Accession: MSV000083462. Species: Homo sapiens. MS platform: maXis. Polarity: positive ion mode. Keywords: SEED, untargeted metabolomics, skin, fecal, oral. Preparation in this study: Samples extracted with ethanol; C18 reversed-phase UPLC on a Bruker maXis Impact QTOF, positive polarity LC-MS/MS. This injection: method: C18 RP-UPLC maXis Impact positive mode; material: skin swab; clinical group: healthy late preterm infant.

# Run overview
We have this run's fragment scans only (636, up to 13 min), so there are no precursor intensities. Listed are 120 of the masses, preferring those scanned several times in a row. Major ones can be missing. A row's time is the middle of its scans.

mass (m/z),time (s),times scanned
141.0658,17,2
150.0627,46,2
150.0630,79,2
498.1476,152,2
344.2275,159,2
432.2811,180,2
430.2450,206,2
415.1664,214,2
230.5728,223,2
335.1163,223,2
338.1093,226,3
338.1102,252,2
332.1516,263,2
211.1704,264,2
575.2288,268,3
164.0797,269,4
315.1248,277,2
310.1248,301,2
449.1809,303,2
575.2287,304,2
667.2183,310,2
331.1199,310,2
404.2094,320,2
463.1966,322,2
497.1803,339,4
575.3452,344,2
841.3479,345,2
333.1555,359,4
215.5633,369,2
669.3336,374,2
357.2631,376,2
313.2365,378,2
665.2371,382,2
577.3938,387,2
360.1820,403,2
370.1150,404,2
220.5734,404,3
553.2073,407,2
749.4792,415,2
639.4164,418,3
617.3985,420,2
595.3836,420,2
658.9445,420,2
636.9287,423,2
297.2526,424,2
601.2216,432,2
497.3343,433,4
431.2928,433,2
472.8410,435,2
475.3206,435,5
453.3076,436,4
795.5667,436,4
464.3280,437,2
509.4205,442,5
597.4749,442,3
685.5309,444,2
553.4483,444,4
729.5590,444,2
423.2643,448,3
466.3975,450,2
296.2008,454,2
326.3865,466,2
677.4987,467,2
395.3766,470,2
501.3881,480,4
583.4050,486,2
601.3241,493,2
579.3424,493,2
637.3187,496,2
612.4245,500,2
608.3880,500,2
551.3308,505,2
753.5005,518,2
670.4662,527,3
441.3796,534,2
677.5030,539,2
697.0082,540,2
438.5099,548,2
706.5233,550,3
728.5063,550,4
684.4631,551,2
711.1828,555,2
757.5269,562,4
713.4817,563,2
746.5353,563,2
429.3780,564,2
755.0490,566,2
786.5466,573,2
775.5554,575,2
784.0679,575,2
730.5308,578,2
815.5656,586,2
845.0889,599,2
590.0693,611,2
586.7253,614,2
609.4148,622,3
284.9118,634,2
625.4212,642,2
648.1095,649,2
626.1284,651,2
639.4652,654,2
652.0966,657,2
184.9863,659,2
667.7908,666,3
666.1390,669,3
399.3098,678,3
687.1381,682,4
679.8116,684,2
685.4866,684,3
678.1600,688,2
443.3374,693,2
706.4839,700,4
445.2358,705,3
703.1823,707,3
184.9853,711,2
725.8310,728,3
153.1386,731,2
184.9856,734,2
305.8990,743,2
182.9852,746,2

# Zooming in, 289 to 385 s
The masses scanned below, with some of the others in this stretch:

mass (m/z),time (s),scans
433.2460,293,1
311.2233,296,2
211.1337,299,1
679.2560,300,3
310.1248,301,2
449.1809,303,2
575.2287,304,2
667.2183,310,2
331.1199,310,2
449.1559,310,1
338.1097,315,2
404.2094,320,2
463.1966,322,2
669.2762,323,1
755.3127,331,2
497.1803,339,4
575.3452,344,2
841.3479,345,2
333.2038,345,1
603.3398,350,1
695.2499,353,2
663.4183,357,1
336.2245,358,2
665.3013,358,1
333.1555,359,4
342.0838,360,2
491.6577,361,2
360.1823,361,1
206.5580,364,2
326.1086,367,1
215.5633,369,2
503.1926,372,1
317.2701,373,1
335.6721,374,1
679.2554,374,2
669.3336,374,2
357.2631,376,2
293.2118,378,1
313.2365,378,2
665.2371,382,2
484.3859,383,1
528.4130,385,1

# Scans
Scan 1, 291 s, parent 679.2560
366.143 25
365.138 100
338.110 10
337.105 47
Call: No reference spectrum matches. Formula candidates: C33H43O15+, score 0.22.

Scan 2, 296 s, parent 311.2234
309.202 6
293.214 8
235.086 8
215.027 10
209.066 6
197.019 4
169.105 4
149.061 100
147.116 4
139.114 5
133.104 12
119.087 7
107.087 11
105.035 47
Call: The ion is C18H31O4+. This scan alone may not settle the call.

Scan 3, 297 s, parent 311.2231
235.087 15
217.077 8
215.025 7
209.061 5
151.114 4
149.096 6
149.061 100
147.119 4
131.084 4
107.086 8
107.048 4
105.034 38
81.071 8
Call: The ion is C18H31O4+. This scan alone may not settle the call.

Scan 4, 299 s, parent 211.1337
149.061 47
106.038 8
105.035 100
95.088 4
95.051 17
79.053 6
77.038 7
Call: Likely formula C12H18O3 ([M+H]+, ion C12H19O3+). This scan alone may not settle the call.

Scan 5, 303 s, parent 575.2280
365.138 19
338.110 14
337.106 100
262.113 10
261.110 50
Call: Ion formula probably C31H36NaO9+.

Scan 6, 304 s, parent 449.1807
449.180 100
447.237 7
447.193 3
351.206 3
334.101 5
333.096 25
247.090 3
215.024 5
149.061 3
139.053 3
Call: Peaks explained: 333.096 C15H18NaO7+, 149.061 C9H9O2+. Ion formula probably C21H30NaO9+.

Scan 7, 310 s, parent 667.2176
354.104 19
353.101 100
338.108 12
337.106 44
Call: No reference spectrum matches. Formula candidates: C38H35O11+, score 0.19.

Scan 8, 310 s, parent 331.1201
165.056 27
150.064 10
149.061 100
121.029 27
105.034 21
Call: Likely formula C18H18O6 ([M+H]+, ion C18H19O6+). Class: Benzene and substituted derivatives. This scan alone may not settle the call.
Chance of each structure for C18H18O6 [M+H]+: O=C(OCCOCCOC(=O)c1ccc(O)cc1)c1ccccc1 (in silico) 15%; O=C(OCCOCCOC(=O)c1ccccc1O)c1ccccc1 (in silico) 6%; something else 79%

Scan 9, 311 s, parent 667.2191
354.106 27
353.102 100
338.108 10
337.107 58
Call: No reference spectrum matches. Formula candidates: C31H39O16+, score 0.26; C38H35O11+, score 0.19.

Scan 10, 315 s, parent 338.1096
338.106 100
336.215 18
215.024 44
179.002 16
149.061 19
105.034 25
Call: Ion formula probably C18H18NaO5+. The selected precursor is its M+1 isotope peak.

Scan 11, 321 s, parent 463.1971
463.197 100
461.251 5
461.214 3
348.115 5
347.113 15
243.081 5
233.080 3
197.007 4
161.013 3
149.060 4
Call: Likely formula C22H32O9 ([M+Na]+, ion C22H32NaO9+). This scan alone may not settle the call.

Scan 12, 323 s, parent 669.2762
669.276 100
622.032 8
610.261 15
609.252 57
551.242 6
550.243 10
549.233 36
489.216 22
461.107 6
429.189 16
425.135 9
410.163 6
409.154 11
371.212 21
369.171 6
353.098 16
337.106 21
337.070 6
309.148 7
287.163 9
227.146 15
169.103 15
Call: Likely formula C30H46O15 ([M+Na]+, ion C30H46NaO15+). This scan alone may not settle the call.

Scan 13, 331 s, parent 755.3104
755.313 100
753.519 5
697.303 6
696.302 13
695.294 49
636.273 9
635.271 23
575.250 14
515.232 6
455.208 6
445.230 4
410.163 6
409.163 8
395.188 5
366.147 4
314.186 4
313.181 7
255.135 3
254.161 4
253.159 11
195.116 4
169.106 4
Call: Fragments: 445.230 C18H37O12+, 255.135 C15H20NaO2+. Ion formula probably C34H52NaO17+.

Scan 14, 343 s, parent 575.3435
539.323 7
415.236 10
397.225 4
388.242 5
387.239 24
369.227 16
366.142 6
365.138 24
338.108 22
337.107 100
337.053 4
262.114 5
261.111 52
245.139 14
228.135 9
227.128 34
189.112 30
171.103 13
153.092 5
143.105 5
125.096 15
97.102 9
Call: Assigned ions: 261.111 C15H17O4+, 227.128 C12H19O4+. Ion formula probably C29H51O11+.

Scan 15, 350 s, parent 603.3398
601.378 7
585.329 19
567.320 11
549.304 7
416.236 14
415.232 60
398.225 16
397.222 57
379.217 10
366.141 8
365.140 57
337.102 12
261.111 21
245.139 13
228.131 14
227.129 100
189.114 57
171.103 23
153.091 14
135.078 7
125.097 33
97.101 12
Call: Fragment formulas: 415.232 C21H35O8+, 397.222 C21H33O7+, 227.129 C12H19O4+, 189.114 C9H17O4+, 171.103 C9H15O3+, 125.097 C8H13O+. Ion formula probably C30H51O12+.

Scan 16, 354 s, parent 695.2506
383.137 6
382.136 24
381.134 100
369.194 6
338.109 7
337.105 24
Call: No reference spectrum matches. Formula candidates: C28H43N2O18+, score 0.23.

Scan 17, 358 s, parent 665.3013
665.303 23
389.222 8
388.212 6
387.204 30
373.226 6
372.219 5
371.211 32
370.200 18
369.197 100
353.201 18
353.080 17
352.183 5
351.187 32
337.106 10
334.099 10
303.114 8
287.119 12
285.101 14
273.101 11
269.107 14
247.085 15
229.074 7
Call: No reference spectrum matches. No formula scored well.

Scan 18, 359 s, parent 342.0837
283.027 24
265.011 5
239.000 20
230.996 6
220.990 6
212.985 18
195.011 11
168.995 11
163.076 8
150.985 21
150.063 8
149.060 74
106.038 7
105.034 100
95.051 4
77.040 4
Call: Likely calcium adduct ion: CaC17H19N2OCl+.

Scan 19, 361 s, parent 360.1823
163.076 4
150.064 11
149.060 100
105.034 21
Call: Peaks explained: 163.076 C10H11O2+, 149.060 C9H9O2+, 105.034 C7H5O+. Ion formula probably C20H26NO5+.

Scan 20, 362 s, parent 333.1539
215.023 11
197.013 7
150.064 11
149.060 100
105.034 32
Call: [M+NH4]+ of C18H18O5, probably Diethylene glycol dibenzoate, O=C(OCCOCCOC(=O)c1ccccc1)c1ccccc1. The selected precursor is its M+1 isotope peak.

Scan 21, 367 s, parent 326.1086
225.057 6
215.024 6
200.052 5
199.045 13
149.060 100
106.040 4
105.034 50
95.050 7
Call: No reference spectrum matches. Formula candidates: C15H20NO5S+, score 0.10.

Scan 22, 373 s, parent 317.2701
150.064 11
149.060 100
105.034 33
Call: Likely formula C18H36O4 ([M+H]+, ion C18H37O4+).

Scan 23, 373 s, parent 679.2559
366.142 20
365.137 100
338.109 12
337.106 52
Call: Likely formula C19H20O5 ([2M+Na]+, ion C38H40NaO10+). This ion alone may not settle the call.

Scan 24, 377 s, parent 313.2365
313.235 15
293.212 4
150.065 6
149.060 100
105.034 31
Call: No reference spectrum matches. Formula candidates: C18H33O4+, score 0.67. The first would be C18H32O4 as [M+H]+. Assuming C18H33O4+: assigned ions: 149.060 C9H9O2+, 105.034 C7H5O+.

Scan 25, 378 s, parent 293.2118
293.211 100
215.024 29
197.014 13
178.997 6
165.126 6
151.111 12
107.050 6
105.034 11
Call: The ion is C18H29O3+. This scan alone may not settle the call.

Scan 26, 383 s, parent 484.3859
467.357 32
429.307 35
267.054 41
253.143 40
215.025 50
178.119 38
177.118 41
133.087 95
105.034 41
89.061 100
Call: Likely formula C24H50O8 ([M+NH4]+, ion C24H54NO8+). This scan alone may not settle the call.
Chance of each structure for C24H50O8 [M+NH4]+: CCCCCCCCCCOCCOCCOCCOCCOCCOCCOCCO 29%; something else 71%

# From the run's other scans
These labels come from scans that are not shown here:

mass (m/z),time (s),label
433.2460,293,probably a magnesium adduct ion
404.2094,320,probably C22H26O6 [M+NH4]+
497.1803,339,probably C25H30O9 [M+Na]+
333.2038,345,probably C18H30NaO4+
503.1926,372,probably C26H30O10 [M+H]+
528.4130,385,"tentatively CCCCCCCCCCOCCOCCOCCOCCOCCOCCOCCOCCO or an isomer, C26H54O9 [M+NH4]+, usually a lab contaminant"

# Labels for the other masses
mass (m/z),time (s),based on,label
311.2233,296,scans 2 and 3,probably C18H31O4+
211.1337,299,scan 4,probably C12H18O3 [M+H]+
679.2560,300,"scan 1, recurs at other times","unknown (perhaps background, or a peak's tail)"
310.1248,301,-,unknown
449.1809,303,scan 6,tentatively C21H30NaO9+
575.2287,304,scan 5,tentatively C31H36NaO9+
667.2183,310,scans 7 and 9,unknown
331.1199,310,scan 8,probably C18H18O6 [M+H]+
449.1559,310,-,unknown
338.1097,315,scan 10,perhaps an isotope peak of C18H18NaO5+
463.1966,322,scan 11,probably C22H32O9 [M+Na]+
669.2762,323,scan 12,probably C30H46O15 [M+Na]+
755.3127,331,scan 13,tentatively C34H52NaO17+
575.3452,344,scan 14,tentatively C29H51O11+
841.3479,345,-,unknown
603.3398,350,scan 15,tentatively C30H51O12+
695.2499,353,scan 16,unknown
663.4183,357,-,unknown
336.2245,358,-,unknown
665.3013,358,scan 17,unknown
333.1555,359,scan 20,perhaps an isotope peak of C18H22NO5+
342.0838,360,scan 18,probably a calcium adduct ion
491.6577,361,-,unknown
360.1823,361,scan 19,tentatively C20H26NO5+
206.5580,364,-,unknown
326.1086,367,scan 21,unknown
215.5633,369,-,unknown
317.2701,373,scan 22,probably C18H36O4 [M+H]+
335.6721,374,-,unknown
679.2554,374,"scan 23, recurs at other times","probably C19H20O5 [2M+Na]+ (perhaps background, or a peak's tail)"
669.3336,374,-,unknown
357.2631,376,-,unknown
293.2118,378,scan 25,probably C18H29O3+
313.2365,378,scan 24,unknown
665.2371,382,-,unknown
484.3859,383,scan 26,probably C24H50O8 [M+NH4]+